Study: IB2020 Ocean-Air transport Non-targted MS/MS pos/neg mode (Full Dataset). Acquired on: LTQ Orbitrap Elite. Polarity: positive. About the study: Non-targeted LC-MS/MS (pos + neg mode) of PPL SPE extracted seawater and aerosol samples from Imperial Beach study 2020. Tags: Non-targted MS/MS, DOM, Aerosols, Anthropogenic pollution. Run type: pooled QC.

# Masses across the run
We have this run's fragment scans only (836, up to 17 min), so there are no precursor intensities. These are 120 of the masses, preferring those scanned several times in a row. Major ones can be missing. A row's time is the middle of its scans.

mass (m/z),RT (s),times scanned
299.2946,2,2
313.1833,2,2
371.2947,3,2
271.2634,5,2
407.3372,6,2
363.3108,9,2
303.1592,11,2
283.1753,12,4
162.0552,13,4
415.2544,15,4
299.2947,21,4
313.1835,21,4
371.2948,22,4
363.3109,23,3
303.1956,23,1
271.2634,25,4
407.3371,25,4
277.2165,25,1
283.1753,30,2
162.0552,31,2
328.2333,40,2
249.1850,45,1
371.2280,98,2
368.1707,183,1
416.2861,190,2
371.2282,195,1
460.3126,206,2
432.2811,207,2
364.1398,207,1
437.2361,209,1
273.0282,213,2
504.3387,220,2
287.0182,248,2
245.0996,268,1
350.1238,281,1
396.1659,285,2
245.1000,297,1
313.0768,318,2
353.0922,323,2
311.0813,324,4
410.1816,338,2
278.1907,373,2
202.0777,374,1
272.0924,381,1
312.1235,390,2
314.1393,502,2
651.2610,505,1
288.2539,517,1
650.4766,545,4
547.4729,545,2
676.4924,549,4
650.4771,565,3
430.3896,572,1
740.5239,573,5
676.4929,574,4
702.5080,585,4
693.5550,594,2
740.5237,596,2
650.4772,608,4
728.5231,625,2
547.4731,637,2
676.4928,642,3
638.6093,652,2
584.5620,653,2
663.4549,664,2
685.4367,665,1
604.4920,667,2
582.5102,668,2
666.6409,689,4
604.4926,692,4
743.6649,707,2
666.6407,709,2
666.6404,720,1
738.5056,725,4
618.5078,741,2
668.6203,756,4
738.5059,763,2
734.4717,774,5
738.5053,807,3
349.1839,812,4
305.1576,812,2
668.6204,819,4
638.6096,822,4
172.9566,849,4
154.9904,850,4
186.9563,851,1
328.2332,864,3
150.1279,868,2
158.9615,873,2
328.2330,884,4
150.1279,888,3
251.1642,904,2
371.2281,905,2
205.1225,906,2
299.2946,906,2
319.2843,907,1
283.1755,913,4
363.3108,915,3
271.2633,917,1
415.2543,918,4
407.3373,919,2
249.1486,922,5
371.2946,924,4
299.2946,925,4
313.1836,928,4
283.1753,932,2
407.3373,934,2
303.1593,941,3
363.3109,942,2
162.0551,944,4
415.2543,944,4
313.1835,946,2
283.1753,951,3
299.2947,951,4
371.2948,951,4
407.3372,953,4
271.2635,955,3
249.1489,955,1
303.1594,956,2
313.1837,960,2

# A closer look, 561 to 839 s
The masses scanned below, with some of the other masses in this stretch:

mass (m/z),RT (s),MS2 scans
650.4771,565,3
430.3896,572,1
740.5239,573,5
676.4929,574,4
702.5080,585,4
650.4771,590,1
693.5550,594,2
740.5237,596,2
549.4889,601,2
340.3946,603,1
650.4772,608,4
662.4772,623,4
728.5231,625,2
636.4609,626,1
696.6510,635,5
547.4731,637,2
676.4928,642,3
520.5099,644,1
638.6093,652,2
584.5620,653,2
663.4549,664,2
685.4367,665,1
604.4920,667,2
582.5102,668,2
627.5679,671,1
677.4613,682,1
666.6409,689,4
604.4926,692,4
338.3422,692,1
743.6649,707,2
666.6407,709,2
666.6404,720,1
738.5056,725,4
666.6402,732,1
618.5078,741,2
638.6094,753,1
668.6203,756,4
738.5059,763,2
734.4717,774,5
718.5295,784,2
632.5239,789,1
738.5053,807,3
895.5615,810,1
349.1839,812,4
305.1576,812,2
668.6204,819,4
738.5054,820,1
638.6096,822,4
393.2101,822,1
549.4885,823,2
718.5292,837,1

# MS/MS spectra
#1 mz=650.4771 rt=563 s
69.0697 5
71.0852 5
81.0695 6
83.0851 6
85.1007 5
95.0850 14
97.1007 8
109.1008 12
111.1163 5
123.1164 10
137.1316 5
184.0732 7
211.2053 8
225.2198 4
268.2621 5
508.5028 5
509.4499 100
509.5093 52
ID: The ion is C34H69NO8P+.

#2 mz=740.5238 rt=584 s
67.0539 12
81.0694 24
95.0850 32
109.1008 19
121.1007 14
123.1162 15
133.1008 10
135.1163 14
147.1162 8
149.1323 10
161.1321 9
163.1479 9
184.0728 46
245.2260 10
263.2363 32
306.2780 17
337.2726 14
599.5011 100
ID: The ion is C41H75NO8P+.
Peak formulas, by exact mass: 599.5011 C39H67O4+ | 337.2726 C21H37O3+ | 306.2780 C20H36NO+ | 263.2363 C18H31O+ | 245.2260 C18H29+ | 184.0728 C5H15NO4P+ | 163.1479 C12H19+ | 161.1321 C12H17+ | 149.1323 C11H17+ | 147.1162 C11H15+ | 135.1163 C10H15+ | 133.1008 C10H13+ | 123.1162 C9H15+ | 121.1007 C9H13+ | 109.1008 C8H13+ | 95.0850 C7H11+ | 81.0694 C6H9+ | 67.0539 C5H7+

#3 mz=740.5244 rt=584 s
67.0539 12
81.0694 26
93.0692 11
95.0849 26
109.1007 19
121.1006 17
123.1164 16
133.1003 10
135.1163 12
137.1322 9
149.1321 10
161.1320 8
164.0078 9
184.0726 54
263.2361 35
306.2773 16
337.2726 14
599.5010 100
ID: The ion is C41H75NO8P+.
Peak formulas, by exact mass: 599.5010 C39H67O4+ | 337.2726 C21H37O3+ | 306.2773 C20H36NO+ | 263.2361 C18H31O+ | 184.0726 C5H15NO4P+ | 161.1320 C12H17+ | 149.1321 C11H17+ | 137.1322 C10H17+ | 135.1163 C10H15+ | 133.1003 C10H13+ | 123.1164 C9H15+ | 121.1006 C9H13+ | 109.1007 C8H13+ | 95.0849 C7H11+ | 93.0692 C7H9+ | 81.0694 C6H9+ | 67.0539 C5H7+

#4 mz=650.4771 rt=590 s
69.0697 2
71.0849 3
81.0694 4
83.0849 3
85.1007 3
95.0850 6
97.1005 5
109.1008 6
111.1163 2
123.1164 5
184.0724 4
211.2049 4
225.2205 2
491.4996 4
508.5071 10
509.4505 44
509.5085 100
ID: The ion is C34H69NO8P+.

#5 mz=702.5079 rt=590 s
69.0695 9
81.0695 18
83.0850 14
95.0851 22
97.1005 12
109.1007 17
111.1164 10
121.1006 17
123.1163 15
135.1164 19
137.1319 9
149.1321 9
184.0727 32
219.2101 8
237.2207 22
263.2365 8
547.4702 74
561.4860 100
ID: The ion is C38H73NO8P+.
Peak formulas, by exact mass: 561.4860 C36H65O4+ | 547.4702 C35H63O4+ | 263.2365 C18H31O+ | 237.2207 C16H29O+ | 219.2101 C16H27+ | 184.0727 C5H15NO4P+ | 149.1321 C11H17+ | 137.1319 C10H17+ | 135.1164 C10H15+ | 123.1163 C9H15+ | 121.1006 C9H13+ | 111.1164 C8H15+ | 109.1007 C8H13+ | 97.1005 C7H13+ | 95.0851 C7H11+ | 83.0850 C6H11+ | 81.0695 C6H9+ | 69.0695 C5H9+

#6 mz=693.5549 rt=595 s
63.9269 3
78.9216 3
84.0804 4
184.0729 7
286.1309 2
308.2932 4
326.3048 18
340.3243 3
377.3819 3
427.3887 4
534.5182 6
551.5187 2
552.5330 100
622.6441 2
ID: The ion is C37H78N2O7P+.
Peak formulas, by exact mass: 552.5330 C35H70NO3+ | 427.3887 C25H51N2O3+ | 326.3048 C20H40NO2+ | 184.0729 C5H15NO4P+ | 84.0804 C5H10N+

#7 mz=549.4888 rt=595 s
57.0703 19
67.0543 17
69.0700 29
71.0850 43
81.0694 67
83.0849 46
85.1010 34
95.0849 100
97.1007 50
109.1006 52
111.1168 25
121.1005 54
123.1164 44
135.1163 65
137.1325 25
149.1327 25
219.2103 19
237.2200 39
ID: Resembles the [M+H-H2O]+ spectrum of DG 34:1 (m/z 577.5190); the precursor differs by -C2H4. That gives C35H65O4+. The link is tentative.
Peak formulas, by exact mass: 237.2200 C16H29O+ | 219.2103 C16H27+ | 149.1327 C11H17+ | 137.1325 C10H17+ | 135.1163 C10H15+ | 123.1164 C9H15+ | 121.1005 C9H13+ | 111.1168 C8H15+ | 109.1006 C8H13+ | 97.1007 C7H13+ | 95.0849 C7H11+ | 85.1010 C6H13+ | 83.0849 C6H11+ | 81.0694 C6H9+ | 71.0850 C5H11+ | 69.0700 C5H9+ | 67.0543 C5H7+ | 57.0703 C4H9+

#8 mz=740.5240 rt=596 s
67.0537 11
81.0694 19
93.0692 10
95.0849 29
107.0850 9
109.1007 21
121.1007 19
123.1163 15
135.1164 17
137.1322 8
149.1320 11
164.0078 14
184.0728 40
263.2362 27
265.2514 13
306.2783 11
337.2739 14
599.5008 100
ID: The ion is C41H75NO8P+. Likely class: Glycerophospholipids.
Peak formulas, by exact mass: 599.5008 C39H67O4+ | 306.2783 C20H36NO+ | 265.2514 C18H33O+ | 263.2362 C18H31O+ | 184.0728 C5H15NO4P+ | 149.1320 C11H17+ | 137.1322 C10H17+ | 135.1164 C10H15+ | 123.1163 C9H15+ | 121.1007 C9H13+ | 109.1007 C8H13+ | 107.0850 C8H11+ | 95.0849 C7H11+ | 93.0692 C7H9+ | 81.0694 C6H9+ | 67.0537 C5H7+

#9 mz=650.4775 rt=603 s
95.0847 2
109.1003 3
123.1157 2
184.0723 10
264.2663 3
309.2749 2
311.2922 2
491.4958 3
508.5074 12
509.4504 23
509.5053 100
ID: The ion is C34H69NO8P+. Likely class: Glycerophospholipids.
Peak formulas, by exact mass: 508.5074 C33H66NO2+ | 184.0723 C5H15NO4P+

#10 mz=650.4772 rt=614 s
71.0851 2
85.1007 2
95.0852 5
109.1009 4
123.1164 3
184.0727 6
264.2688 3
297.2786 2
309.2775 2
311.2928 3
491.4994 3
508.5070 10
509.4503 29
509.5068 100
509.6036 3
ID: The ion is C34H69NO8P+. Likely class: Glycerophospholipids.
Peak formulas, by exact mass: 508.5070 C33H66NO2+ | 184.0727 C5H15NO4P+ | 95.0852 C7H11+

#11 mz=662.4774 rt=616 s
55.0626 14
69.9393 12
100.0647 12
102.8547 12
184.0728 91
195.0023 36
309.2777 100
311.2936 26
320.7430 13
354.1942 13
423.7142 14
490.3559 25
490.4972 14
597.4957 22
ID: phosphatidylcholine; PC 27:1; C35H68NO8P; [M+H]+. Sum composition; the individual chains are not resolved.
Peak formulas, by exact mass: 490.4972 C33H64NO+ | 354.1942 C19H31O4P+• | 311.2936 C20H39O2+ | 309.2777 C20H37O2+ | 184.0728 C5H15NO4P+

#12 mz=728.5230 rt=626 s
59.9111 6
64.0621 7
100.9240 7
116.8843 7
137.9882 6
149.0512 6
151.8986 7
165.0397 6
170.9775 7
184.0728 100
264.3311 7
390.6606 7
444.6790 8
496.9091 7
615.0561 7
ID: Lipid: PC 32:3 (C40H74NO8P, [M+H]+).
Peak formulas, by exact mass: 184.0728 C5H15NO4P+

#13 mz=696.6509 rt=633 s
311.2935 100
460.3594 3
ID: Ion formula probably C43H86NO5+.
Structure candidates for C43H86NO5 [M]+, most likely first: 2-hydroxyethyl-methyl-bis(2-octadecanoyloxyethyl)azanium, CCCCCCCCCCCCCCCCCC(=O)OCC[N+](C)(CCO)CCOC(=O)CCCCCCCCCCCCCCCCC: 18% | other: 82%
Peak formulas, by exact mass: 311.2935 C20H39O2+

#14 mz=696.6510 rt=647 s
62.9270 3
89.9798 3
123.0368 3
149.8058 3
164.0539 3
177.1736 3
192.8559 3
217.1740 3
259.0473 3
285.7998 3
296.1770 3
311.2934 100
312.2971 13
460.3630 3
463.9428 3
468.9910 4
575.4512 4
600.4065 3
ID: The ion is C43H86NO5+.
Structure candidates for C43H86NO5 [M]+, most likely first: 2-hydroxyethyl-methyl-bis(2-octadecanoyloxyethyl)azanium, CCCCCCCCCCCCCCCCCC(=O)OCC[N+](C)(CCO)CCOC(=O)CCCCCCCCCCCCCCCCC: 13% | other: 87%
Peak formulas, by exact mass: 311.2934 C20H39O2+

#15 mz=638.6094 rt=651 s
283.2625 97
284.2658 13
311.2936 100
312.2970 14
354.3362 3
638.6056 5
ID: Ion formula probably C40H80NO4+.
Peak formulas, by exact mass: 638.6056 C40H80NO4+ (precursor) | 311.2936 C20H39O2+ | 283.2625 C18H35O2+

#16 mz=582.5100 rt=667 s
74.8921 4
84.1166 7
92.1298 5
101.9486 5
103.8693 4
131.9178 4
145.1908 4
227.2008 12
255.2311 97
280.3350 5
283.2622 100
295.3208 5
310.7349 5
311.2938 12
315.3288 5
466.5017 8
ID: Ion formula probably C35H68NO5+.
Peak formulas, by exact mass: 311.2938 C20H39O2+ | 283.2622 C18H35O2+ | 255.2311 C16H31O2+

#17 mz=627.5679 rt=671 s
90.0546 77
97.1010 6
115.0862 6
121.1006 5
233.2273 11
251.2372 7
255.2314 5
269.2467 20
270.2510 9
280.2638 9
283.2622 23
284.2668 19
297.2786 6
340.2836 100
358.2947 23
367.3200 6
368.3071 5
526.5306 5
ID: Low-mass fragments fit 121.1006 C9H13+, 115.0862 C5H11N2O+, 97.1010 C7H13+, 90.0546 C3H8NO2+. Candidate ion formulas, none certain: C37H75N2O5+ 0.37. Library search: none.

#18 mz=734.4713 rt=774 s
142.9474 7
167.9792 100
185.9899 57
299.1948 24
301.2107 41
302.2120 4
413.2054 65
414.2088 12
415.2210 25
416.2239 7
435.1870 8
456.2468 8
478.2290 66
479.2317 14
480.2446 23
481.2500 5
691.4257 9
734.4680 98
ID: No formula scored well. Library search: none.

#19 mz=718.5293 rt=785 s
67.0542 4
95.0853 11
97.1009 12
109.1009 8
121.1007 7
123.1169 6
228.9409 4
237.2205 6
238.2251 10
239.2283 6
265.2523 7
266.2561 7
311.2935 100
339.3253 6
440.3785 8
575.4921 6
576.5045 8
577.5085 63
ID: Low-mass fragments fit 121.1007 C9H13+, 109.1009 C8H13+, 97.1009 C7H13+, 95.0853 C7H11+. No formula scored well. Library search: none.

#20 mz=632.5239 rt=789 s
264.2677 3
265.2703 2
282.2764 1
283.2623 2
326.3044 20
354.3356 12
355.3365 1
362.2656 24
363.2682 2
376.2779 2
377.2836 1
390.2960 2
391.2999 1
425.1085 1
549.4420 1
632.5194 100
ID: Likely formula C37H71NO5 ([M+Na]+, ion C37H71NNaO5+). This scan alone may not settle the call.
Structure candidates for C37H71NO5 [M+Na]+, most likely first: 2-(9-heptadecanoyloxyoctadecanoylamino)acetic acid, CCCCCCCCCCCCCCCCC(=O)OC(CCCCCCCCC)CCCCCCCC(=O)NCC(=O)O: 38% | CC(C)CCCCCCCCCCCCCC(=O)OC(CCCCCCCCCCCCC(C)C)CC(=O)NCC(=O)O (in silico): 3% | other: 59%
Peak formulas, by exact mass: 632.5194 C37H71NNaO5+ (precursor) | 390.2960 C22H41NNaO3+ | 362.2656 C20H37NNaO3+ | 354.3356 C22H44NO2+ | 326.3044 C20H40NO2+ | 283.2623 C18H35O2+ | 264.2677 C18H34N+

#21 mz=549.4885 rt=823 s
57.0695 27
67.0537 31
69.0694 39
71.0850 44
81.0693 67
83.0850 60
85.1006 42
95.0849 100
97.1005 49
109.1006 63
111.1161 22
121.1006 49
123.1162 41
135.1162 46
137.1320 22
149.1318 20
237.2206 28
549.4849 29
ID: Likely formula C35H66O5 ([M+H-H2O]+, ion C35H65O4+).
Peak formulas, by exact mass: 549.4849 C35H65O4+ (precursor) | 237.2206 C16H29O+ | 149.1318 C11H17+ | 137.1320 C10H17+ | 135.1162 C10H15+ | 123.1162 C9H15+ | 121.1006 C9H13+ | 111.1161 C8H15+ | 109.1006 C8H13+ | 97.1005 C7H13+ | 95.0849 C7H11+ | 85.1006 C6H13+ | 83.0850 C6H11+ | 81.0693 C6H9+ | 71.0850 C5H11+ | 69.0694 C5H9+ | 67.0537 C5H7+ | 57.0695 C4H9+

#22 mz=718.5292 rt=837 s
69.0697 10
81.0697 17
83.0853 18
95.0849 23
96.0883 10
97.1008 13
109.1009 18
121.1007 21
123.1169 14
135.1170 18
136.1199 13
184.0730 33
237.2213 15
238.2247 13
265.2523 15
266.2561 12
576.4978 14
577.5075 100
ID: Losses from the precursor: C2H8NO4P to 577.5075. Low-mass fragments fit 123.1169 C9H15+, 121.1007 C9H13+, 109.1009 C8H13+, 97.1008 C7H13+, 95.0849 C7H11+, 83.0853 C6H11+, 81.0697 C6H9+, 69.0697 C5H9+. No formula scored well. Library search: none.

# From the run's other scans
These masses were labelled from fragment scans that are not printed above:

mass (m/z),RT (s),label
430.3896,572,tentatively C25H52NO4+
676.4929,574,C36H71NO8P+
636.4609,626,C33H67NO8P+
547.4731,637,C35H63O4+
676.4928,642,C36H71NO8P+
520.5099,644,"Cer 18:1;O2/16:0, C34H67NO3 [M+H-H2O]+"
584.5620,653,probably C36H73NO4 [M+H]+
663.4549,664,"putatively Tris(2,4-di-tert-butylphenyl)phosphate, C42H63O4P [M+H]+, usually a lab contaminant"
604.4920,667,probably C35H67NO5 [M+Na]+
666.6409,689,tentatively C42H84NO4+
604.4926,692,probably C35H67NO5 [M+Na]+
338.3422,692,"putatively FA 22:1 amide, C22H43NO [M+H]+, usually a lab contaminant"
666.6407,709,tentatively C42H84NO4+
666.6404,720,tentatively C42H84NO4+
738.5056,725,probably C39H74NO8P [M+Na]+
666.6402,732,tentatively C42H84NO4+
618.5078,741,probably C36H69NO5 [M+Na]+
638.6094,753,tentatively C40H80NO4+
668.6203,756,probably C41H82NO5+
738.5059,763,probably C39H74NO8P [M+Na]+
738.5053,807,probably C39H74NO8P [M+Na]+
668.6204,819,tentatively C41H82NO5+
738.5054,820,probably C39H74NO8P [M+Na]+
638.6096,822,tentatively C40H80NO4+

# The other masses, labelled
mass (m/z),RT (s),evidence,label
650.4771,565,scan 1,probably C34H69NO8P+
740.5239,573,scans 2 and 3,C41H75NO8P+
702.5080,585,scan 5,C38H73NO8P+
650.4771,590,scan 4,probably C34H69NO8P+
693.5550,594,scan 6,C37H78N2O7P+
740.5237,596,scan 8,C41H75NO8P+
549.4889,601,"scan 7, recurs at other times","C35H65O4+ (perhaps background, or a peak's tail)"
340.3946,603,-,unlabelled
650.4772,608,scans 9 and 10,C34H69NO8P+
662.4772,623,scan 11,"PC 27:1, C35H68NO8P [M+H]+"
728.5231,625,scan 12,"PC 32:3, C40H74NO8P [M+H]+"
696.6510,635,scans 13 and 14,tentatively C43H86NO5+
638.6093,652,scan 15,tentatively C40H80NO4+
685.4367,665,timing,"probably [M+Na]+ of the molecule that gives 663.4549 (putatively Tris(2,4-di-tert-butylphenyl)phosphate), usually a lab contaminant"
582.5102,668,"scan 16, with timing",probably [M+H]+ of the molecule that gives 604.4920 (C35H67NO5)
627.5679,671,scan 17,unlabelled
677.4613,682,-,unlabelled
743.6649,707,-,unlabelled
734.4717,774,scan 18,unlabelled
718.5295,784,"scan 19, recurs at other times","unlabelled (perhaps background, or a peak's tail)"
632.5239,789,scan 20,probably C37H71NO5 [M+Na]+
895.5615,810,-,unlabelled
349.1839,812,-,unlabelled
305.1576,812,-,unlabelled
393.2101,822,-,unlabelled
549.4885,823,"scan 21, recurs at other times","probably C35H66O5 [M+H-H2O]+ (perhaps background, or a peak's tail)"
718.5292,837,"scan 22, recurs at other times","unlabelled (perhaps background, or a peak's tail)"

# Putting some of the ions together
- At 664 s, 2 masses probably come from one molecule, putatively Tris(2,4-di-tert-butylphenyl)phosphate (C42H63O4P), usually a lab contaminant: 663.4549 [M+H]+ and 685.4367 [M+Na]+.
- At 667 s, 2 masses probably come from one molecule, C35H67NO5: 604.4920 [M+Na]+ and 582.5102 [M+H]+.